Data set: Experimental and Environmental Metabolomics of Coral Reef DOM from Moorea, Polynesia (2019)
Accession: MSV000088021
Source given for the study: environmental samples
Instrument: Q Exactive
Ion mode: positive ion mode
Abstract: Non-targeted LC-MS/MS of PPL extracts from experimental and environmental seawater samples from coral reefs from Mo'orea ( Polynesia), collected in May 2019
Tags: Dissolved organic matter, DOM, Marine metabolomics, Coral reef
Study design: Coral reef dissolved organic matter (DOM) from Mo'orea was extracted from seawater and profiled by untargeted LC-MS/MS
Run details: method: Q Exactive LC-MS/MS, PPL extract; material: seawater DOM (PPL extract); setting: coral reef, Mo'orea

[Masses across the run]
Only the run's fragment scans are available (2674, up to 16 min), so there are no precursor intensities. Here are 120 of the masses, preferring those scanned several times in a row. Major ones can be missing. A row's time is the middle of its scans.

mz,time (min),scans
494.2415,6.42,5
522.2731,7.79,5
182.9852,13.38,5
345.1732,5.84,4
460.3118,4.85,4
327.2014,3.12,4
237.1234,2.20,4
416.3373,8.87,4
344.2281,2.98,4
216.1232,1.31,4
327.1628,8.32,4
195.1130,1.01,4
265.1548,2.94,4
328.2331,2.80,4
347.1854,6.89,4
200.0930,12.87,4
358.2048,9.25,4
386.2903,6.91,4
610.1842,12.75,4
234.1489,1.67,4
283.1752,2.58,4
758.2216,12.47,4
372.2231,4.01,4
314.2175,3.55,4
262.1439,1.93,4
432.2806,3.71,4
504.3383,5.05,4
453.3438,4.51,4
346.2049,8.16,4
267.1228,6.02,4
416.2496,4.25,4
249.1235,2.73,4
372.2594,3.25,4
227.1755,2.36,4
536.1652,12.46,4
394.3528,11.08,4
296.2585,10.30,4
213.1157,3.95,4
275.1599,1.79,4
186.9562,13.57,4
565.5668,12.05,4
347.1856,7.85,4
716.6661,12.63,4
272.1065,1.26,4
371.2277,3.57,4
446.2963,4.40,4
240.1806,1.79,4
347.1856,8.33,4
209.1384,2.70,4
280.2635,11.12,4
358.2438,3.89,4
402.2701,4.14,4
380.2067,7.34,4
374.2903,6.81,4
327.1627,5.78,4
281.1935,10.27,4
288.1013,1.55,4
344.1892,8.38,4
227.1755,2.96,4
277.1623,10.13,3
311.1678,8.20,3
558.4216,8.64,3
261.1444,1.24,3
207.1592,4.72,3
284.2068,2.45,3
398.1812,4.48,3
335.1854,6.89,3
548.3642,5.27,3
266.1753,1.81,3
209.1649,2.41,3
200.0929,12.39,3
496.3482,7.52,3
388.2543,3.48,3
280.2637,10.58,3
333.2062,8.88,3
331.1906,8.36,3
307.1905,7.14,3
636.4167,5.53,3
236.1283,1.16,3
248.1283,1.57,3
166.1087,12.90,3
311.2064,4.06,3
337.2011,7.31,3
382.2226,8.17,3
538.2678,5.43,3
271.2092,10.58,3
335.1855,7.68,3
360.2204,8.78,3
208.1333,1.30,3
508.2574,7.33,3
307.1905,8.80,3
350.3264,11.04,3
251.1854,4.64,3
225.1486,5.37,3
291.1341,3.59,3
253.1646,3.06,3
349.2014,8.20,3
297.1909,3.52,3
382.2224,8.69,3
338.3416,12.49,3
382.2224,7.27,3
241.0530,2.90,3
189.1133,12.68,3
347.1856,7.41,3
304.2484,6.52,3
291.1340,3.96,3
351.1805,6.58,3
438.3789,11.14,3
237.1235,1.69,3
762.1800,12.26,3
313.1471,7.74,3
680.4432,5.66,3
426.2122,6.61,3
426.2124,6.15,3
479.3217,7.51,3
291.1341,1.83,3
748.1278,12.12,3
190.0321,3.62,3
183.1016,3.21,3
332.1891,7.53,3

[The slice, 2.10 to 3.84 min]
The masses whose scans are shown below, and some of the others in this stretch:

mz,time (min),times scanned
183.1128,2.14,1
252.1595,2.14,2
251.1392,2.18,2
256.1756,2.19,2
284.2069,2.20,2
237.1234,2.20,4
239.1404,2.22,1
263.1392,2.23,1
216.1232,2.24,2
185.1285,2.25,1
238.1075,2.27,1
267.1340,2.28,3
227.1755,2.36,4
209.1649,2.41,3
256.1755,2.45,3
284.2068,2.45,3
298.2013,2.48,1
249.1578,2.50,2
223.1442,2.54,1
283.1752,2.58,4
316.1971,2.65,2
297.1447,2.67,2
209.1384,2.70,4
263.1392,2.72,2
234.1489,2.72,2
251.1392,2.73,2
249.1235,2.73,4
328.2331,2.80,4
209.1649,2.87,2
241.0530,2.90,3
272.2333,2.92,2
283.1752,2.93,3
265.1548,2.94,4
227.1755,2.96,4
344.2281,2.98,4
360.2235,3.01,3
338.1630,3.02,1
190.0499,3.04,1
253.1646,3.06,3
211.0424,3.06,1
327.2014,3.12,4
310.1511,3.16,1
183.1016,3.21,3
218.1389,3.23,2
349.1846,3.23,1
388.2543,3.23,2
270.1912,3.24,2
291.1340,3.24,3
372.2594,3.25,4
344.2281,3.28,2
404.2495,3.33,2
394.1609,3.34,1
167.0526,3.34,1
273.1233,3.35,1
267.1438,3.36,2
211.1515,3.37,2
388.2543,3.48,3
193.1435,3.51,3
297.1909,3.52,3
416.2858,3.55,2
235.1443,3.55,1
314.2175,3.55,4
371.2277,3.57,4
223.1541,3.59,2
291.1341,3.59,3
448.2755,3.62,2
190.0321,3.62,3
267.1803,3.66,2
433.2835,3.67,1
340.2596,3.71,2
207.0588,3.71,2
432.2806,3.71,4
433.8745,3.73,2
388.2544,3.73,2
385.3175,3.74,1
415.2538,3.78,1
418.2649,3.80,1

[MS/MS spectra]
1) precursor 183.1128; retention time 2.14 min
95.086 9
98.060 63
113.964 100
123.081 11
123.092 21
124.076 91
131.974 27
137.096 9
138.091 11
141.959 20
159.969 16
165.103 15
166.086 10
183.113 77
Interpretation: Best ion formula, uncertain: C9H15N2O2+. Estimated probability 0.79.
Annotated peaks:
  95.086 C7H11+
  98.060 C5H8NO+
  123.081 C8H11O+
  123.092 C7H11N2+
  124.076 C7H10NO+
  138.091 C8H12NO+
  165.103 C9H13N2O+
  166.086 C9H12NO2+
  183.113 C9H15N2O2+ (precursor)

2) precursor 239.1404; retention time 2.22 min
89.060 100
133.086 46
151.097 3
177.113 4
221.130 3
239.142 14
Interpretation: Likely formula C12H18N2O3 ([M+H]+, ion C12H19N2O3+). Estimated probability 0.86.
Candidates for C12H18N2O3 [M+H]+, with the chance of each:
  Secobarbital, C=CCC1(C(C)CCC)C(O)=NC(=O)N=C1O (0.15)
  not listed (0.85)

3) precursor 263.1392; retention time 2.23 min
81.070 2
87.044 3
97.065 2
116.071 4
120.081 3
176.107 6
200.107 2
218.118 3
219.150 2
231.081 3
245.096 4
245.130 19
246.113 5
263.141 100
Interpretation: Losses from the precursor: NH3 to 246.113, H2O to 245.130, CO2 to 219.150, CH3NO to 218.118. Fragments with one fitting formula: 120.081 C8H10N+, 116.071 C5H10NO2+, 97.065 C6H9O+, 87.044 C4H7O2+, 81.070 C6H9+. Often a marker: 120.081 (phenylalanine immonium); isomers are possible. Formula: undetermined. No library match.

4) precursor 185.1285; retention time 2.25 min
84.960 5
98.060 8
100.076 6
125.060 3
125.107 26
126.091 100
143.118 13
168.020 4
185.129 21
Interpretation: The ion is C9H17N2O2+. Estimated probability 1.00.
Annotated peaks:
  98.060 C5H8NO+
  100.076 C5H10NO+
  125.107 C7H13N2+
  126.091 C7H12NO+
  143.118 C7H15N2O+
  185.129 C9H17N2O2+ (precursor)

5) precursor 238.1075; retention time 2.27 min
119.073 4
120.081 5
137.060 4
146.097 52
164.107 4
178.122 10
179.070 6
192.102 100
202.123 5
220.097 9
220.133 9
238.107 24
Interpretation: Likely formula C12H15NO4 ([M+H]+, ion C12H16NO4+). Estimated probability 0.96.
Annotated peaks:
  120.081 C8H10N+
  146.097 C10H12N+
  179.070 C10H11O3+
  192.102 C11H14NO2+
  220.097 C12H14NO3+
  238.107 C12H16NO4+ (precursor)

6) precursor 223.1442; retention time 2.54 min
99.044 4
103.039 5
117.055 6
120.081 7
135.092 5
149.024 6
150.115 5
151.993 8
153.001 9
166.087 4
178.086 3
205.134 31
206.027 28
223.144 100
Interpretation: The ion is C12H19N2O2+.

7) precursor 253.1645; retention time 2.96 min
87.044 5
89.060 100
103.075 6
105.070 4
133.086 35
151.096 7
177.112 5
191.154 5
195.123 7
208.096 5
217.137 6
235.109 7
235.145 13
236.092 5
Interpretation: Fragments with one fitting formula: 151.096 C6H15O4+, 133.086 C6H13O3+, 103.075 C5H11O2+, 89.060 C4H9O2+. Often a marker: 133.086 (polyethylene glycol unit), 89.060 (polyethylene glycol unit); isomers are possible. Formula candidates: C11H25O6+ 0.39. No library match.

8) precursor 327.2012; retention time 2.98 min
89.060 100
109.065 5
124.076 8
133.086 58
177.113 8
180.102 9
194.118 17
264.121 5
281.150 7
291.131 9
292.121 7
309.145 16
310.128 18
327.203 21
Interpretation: heptaethylene glycol, OCCOCCOCCOCCOCCOCCOCCO; C14H30O8, [M+H]+. No standard was run. Estimated probability 1.00.
Candidates for C14H30O8 [M+H]+, with the chance of each:
  heptaethylene glycol, OCCOCCOCCOCCOCCOCCOCCO (1.00)
  not listed (0.00)
Annotated peaks:
  89.060 C4H9O2+ from *CCOCCO
  109.065 C7H9O+
  133.086 C6H13O3+ from *CCOCCOCCO
  177.113 C8H17O4+ from *CCOCCOCCOCCO
  327.203 C14H31O8+ (precursor)

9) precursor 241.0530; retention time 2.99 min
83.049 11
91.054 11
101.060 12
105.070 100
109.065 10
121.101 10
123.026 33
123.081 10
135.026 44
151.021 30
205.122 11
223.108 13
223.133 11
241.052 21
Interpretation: Best ion formula, uncertain: C11H13O4S+. Estimated probability 0.75.
Annotated peaks:
  83.049 C5H7O+
  91.054 C7H7+
  101.060 C5H9O2+
  105.070 C8H9+
  109.065 C7H9O+
  123.026 C7H7S+
  123.081 C8H11O+
  135.026 C8H7S+
  151.021 C8H7OS+
  241.052 C11H13O4S+ (precursor)

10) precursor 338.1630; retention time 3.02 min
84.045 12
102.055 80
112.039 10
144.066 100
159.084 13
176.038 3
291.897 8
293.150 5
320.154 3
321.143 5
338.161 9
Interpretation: Formula candidates: C14H28NO6S+ 0.86. Top candidate: [M+H]+ of C14H27NO6S. Under C14H28NO6S+: fragments: 159.084 C8H15OS+, 144.066 C6H10NO3+, 112.039 C5H6NO2+, 102.055 C4H8NO2+, 84.045 C4H6NO+. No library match.

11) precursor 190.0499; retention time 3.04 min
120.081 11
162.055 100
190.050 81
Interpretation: Likely formula C10H7NO3 ([M+H]+, ion C10H8NO3+). Estimated probability 0.90.
Candidates for C10H7NO3 [M+H]+, with the chance of each:
  Kynurenic acid, O=C(O)c1cc(=O)c2ccccc2[nH]1 (0.43)
  (8-hydroxyquinolin-2-yl) formate, O=COc1ccc2cccc(O)c2n1 (0.06)
  not listed (0.51)
Annotated peaks:
  162.055 C9H8NO2+
  190.050 C10H8NO3+ (precursor)

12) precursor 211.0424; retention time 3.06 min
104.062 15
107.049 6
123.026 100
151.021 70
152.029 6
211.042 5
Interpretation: The ion is C10H11O3S+. Estimated probability 0.99.
Annotated peaks:
  104.062 C8H8+•
  107.049 C7H7O+
  123.026 C7H7S+
  151.021 C8H7OS+
  211.042 C10H11O3S+ (precursor)

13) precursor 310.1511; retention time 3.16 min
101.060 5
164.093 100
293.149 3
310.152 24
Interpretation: The ion is C13H20N5O4+. Estimated probability 0.99.
Annotated peaks:
  101.060 C5H9O2+
  164.093 C7H10N5+
  310.152 C13H20N5O4+ (precursor)

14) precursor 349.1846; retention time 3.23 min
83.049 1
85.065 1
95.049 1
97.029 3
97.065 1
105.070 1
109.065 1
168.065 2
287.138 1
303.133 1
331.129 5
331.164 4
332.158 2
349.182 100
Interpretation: Losses from the precursor: NH3 to 332.158. Fragments with one fitting formula: 168.065 C8H10NO3+, 109.065 C7H9O+, 105.070 C8H9+, 97.065 C6H9O+, 97.029 C5H5O2+, 95.049 C6H7O+, 85.065 C5H9O+, 83.049 C5H7O+. Formula: undetermined. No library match.

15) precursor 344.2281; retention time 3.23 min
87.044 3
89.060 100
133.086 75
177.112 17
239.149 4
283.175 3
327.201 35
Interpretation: heptaethylene glycol, OCCOCCOCCOCCOCCOCCOCCO; C14H30O8, [M+NH4]+. No standard was run. Estimated probability 0.96. Likely class: Organooxygen compounds.
Candidates for C14H30O8 [M+NH4]+, with the chance of each:
  heptaethylene glycol, OCCOCCOCCOCCOCCOCCOCCO (0.96)
  not listed (0.04)
Annotated peaks:
  89.060 C4H9O2+ from *CCOCCO
  133.086 C6H13O3+ from *CCOCCOCCO
  177.112 C8H17O4+ from *CCOCCOCCOCCO
  327.201 C14H31O8+

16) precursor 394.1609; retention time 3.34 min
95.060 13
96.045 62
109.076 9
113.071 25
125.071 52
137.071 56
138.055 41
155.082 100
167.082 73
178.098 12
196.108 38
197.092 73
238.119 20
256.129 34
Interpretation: Best ion formula, uncertain: C18H24N3O7+. Estimated probability 0.60.
Annotated peaks:
  95.060 C5H7N2+
  96.045 C5H6NO+
  109.076 C6H9N2+
  113.071 C5H9N2O+
  125.071 C6H9N2O+
  137.071 C7H9N2O+
  138.055 C7H8NO2+
  155.082 C7H11N2O2+
  167.082 C8H11N2O2+
  178.098 C9H12N3O+
  196.108 C9H14N3O2+
  197.092 C9H13N2O3+
  238.119 C11H16N3O3+
  256.129 C11H18N3O4+

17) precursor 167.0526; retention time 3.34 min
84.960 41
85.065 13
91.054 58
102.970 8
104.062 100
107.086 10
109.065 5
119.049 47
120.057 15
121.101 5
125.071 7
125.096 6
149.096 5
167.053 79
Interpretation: Likely formula C9H10OS ([M+H]+, ion C9H11OS+). Estimated probability 0.75.
Annotated peaks:
  85.065 C5H9O+
  91.054 C7H7+
  104.062 C8H8+•
  107.086 C8H11+
  109.065 C7H9O+
  119.049 C8H7O+
  120.057 C8H8O+•
  167.053 C9H11OS+ (precursor)

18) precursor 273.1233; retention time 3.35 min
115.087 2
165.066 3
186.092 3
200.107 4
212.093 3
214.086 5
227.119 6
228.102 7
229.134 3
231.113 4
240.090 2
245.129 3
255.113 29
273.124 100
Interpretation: The ion is C15H17N2O3+. Estimated probability 1.00.
Annotated peaks:
  115.087 C5H11N2O+
  165.066 C8H9N2O2+
  186.092 C12H12NO+
  200.107 C13H14NO+
  214.086 C13H12NO2+
  227.119 C14H15N2O+
  228.102 C14H14NO2+
  229.134 C14H17N2O+
  231.113 C13H15N2O2+
  245.129 C14H17N2O2+
  255.113 C15H15N2O2+
  273.124 C15H17N2O3+ (precursor)

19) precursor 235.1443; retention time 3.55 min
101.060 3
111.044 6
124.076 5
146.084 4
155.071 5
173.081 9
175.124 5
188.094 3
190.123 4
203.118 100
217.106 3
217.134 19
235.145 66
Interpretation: The ion is C13H19N2O2+. Estimated probability 0.98.
Annotated peaks:
  111.044 C6H7O2+
  124.076 C7H10NO+
  190.123 C12H16NO+
  203.118 C12H15N2O+
  217.134 C13H17N2O+
  235.145 C13H19N2O2+ (precursor)

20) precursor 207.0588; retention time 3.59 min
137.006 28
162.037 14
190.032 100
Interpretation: The ion is C10H11N2OS+. Estimated probability 1.00.
Annotated peaks:
  137.006 C7H5OS+
  162.037 C9H8NS+
  190.032 C10H8NOS+

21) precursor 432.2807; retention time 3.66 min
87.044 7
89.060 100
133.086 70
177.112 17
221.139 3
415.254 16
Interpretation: Likely Nonaethylene glycol, OCCOCCOCCOCCOCCOCCOCCOCCOCCO (C18H38O10, [M+NH4]+). Estimated probability 0.88.
Candidates for C18H38O10 [M+NH4]+, with the chance of each:
  Nonaethylene glycol, OCCOCCOCCOCCOCCOCCOCCOCCOCCO (0.88)
  not listed (0.12)
Annotated peaks:
  87.044 C4H7O2+
  89.060 C4H9O2+ from *CCOCCO
  133.086 C6H13O3+ from *CCOCCOCCO
  177.112 C8H17O4+ from *CCOCCOCCOCCO
  415.254 C18H39O10+

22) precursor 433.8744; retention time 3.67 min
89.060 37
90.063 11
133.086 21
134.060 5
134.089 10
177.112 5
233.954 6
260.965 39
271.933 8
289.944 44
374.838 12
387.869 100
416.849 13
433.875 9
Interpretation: Likely inorganic or metal-containing ion. Estimated probability 0.80.

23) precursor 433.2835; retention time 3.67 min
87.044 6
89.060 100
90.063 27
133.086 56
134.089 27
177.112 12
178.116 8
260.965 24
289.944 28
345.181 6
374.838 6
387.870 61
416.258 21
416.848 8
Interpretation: Best ion formula, uncertain: C18H42NO10+. What was isolated is the M+1 isotope of that ion.

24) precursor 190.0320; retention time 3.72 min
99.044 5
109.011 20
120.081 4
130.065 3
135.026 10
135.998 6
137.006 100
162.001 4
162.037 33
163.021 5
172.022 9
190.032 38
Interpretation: The ion is C10H8NOS+. Estimated probability 0.99.
Annotated peaks:
  109.011 C6H5S+
  135.026 C8H7S+
  137.006 C7H5OS+
  162.037 C9H8NS+
  163.021 C9H7OS+
  172.022 C10H6NS+
  190.032 C10H8NOS+ (precursor)

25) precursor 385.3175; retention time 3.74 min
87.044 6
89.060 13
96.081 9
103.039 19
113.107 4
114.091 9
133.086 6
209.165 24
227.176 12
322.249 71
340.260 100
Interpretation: Losses from the precursor: C2H7N to 340.260. Fragments with one fitting formula: 133.086 C6H13O3+, 114.091 C6H12NO+, 103.039 C4H7O3+, 96.081 C6H10N+, 89.060 C4H9O2+, 87.044 C4H7O2+. Formula candidates: C20H41N4O3+ 0.43. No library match.

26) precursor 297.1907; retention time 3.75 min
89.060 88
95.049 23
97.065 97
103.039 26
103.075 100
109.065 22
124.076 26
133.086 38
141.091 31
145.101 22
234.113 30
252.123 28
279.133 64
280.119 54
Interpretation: Tentatively hexaethylene glycol monomethyl ether, COCCOCCOCCOCCOCCOCCO or a related isomer (C13H28O7, [M+H]+). Estimated probability 0.50.
Candidates for C13H28O7 [M+H]+, with the chance of each:
  hexaethylene glycol monomethyl ether, COCCOCCOCCOCCOCCOCCO (0.23)
  not listed (0.77)
Annotated peaks:
  89.060 C4H9O2+
  95.049 C6H7O+
  97.065 C6H9O+
  103.039 C4H7O3+
  103.075 C5H11O2+
  109.065 C7H9O+
  133.086 C6H13O3+
  141.091 C8H13O2+
  145.101 C11H13+

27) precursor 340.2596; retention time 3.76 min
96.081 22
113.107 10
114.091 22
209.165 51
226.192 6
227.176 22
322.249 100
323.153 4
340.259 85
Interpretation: The ion is C18H34N3O3+. Estimated probability 0.99.
Annotated peaks:
  96.081 C6H10N+
  113.107 C6H13N2+
  114.091 C6H12NO+
  209.165 C12H21N2O+
  226.192 C12H24N3O+
  227.176 C12H23N2O2+
  322.249 C18H32N3O2+
  340.259 C18H34N3O3+ (precursor)

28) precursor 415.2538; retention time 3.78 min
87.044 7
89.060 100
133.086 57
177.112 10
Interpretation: Elutes with scan 21, and together they fit one molecule, C18H38O10, as [M+NH4]+ there and [M+H]+ here. Tentative: Nonaethylene glycol (C18H38O10, [M+H]+), OCCOCCOCCOCCOCCOCCOCCOCCOCCO, or a close isomer.
Annotated peaks:
  87.044 C4H7O2+
  89.060 C4H9O2+
  133.086 C6H13O3+
  177.112 C8H17O4+

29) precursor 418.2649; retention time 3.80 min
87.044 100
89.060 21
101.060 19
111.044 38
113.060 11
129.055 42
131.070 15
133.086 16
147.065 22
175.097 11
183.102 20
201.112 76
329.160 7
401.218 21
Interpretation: Likely formula C17H36O10 ([M+NH4]+, ion C17H40NO10+). A better scan would help confirm this. Estimated probability 0.76.
Annotated peaks:
  87.044 C4H7O2+
  89.060 C4H9O2+
  101.060 C5H9O2+
  111.044 C6H7O2+
  113.060 C6H9O2+
  129.055 C6H9O3+
  131.070 C6H11O3+
  133.086 C6H13O3+
  147.065 C6H11O4+
  175.097 C8H15O4+
  183.102 C10H15O3+
  201.112 C10H17O4+

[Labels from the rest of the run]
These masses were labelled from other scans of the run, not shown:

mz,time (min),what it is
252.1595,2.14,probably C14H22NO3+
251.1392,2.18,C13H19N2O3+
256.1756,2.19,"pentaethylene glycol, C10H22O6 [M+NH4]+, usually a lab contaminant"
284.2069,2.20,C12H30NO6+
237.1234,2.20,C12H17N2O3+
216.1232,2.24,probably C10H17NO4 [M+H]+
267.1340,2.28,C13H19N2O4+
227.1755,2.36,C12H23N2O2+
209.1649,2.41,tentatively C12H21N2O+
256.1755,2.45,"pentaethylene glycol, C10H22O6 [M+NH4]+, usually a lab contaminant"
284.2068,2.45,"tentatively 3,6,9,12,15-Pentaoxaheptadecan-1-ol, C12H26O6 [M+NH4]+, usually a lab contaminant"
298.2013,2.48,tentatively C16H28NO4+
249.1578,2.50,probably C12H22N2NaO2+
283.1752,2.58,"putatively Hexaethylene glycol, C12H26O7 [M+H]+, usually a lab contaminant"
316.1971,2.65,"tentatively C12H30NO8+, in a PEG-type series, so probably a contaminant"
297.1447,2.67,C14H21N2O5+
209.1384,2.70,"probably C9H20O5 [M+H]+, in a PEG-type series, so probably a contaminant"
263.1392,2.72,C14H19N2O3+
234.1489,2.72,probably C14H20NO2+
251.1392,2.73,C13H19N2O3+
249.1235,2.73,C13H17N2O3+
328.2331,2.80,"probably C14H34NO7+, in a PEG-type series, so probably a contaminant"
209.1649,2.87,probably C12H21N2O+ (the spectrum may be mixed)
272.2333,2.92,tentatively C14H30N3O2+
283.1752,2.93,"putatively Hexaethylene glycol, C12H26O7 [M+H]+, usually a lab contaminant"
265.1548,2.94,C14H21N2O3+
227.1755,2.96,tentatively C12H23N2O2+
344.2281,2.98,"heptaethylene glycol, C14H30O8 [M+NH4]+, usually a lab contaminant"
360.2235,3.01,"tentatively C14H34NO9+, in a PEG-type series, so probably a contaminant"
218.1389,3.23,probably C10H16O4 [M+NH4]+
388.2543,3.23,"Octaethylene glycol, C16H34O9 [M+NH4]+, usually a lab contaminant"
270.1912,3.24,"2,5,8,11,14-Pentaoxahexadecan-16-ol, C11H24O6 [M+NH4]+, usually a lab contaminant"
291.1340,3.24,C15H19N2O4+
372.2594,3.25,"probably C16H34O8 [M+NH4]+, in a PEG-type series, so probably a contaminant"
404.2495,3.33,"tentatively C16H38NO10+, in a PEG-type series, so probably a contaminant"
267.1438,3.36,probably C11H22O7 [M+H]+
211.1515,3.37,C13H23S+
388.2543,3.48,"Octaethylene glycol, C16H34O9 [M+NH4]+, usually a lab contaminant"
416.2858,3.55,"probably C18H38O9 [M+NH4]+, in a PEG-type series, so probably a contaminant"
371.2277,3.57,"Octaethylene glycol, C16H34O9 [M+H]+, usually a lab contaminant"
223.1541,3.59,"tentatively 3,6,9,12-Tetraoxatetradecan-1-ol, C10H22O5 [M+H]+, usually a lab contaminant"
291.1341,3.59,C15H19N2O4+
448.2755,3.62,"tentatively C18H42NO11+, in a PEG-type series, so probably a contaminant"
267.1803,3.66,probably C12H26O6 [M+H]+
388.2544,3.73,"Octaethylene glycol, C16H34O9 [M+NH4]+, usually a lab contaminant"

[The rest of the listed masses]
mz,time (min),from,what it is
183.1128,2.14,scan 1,tentatively C9H15N2O2+
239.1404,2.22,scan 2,probably C12H18N2O3 [M+H]+
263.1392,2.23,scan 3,no label
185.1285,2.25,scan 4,C9H17N2O2+
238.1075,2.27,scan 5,probably C12H15NO4 [M+H]+
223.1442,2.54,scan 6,probably C12H19N2O2+
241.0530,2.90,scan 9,tentatively C11H13O4S+
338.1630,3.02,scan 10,no label
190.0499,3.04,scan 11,probably C10H7NO3 [M+H]+
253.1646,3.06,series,"probably a PEG-type polymer or detergent, in a series with steps of C2H4O"
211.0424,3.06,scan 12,C10H11O3S+
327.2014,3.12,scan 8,"heptaethylene glycol, C14H30O8 [M+H]+, usually a lab contaminant"
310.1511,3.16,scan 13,C13H20N5O4+
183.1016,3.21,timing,probably [M+H-H2O]+ of the molecule that gives 218.1389 (C10H16O4)
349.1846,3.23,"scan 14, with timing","probably [M+Na]+ of the molecule that gives 344.2281 (heptaethylene glycol), usually a lab contaminant"
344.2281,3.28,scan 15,"heptaethylene glycol, C14H30O8 [M+NH4]+, usually a lab contaminant"
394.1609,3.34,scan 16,tentatively C18H24N3O7+
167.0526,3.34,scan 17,probably C9H10OS [M+H]+
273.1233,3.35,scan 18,C15H17N2O3+
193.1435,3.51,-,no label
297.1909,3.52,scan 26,"tentatively hexaethylene glycol monomethyl ether or an isomer, C13H28O7 [M+H]+, usually a lab contaminant"
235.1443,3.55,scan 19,C13H19N2O2+
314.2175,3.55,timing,"probably [M+NH4]+ of the molecule that gives 297.1909 (tentatively hexaethylene glycol monomethyl ether or an isomer), usually a lab contaminant"
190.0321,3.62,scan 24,C10H8NOS+
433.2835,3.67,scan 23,perhaps an isotope peak of C18H42NO10+
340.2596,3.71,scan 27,C18H34N3O3+
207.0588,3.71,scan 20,C10H11N2OS+
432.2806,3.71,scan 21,"likely Nonaethylene glycol, C18H38O10 [M+NH4]+, usually a lab contaminant"
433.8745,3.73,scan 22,probably an inorganic or metal-containing ion
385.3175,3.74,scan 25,no label
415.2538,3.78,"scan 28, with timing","probably [M+H]+ of the molecule that gives 432.2806 (likely Nonaethylene glycol), usually a lab contaminant"
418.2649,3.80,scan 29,probably C17H36O10 [M+NH4]+

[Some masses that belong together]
- At 3.23 min, 2 masses probably come from one molecule, C10H16O4: 218.1389 [M+NH4]+ and 183.1016 [M+H-H2O]+.
- At 3.28 min, 2 masses probably come from one molecule, heptaethylene glycol (C14H30O8), usually a lab contaminant: 344.2281 [M+NH4]+ and 349.1846 [M+Na]+.
- At 3.52 min, 2 masses probably come from one molecule, tentatively hexaethylene glycol monomethyl ether or an isomer (C13H28O7), usually a lab contaminant: 297.1909 [M+H]+ and 314.2175 [M+NH4]+.
- At 3.71 min, 2 masses probably come from one molecule, likely Nonaethylene glycol (C18H38O10), usually a lab contaminant: 432.2806 [M+NH4]+ and 415.2538 [M+H]+.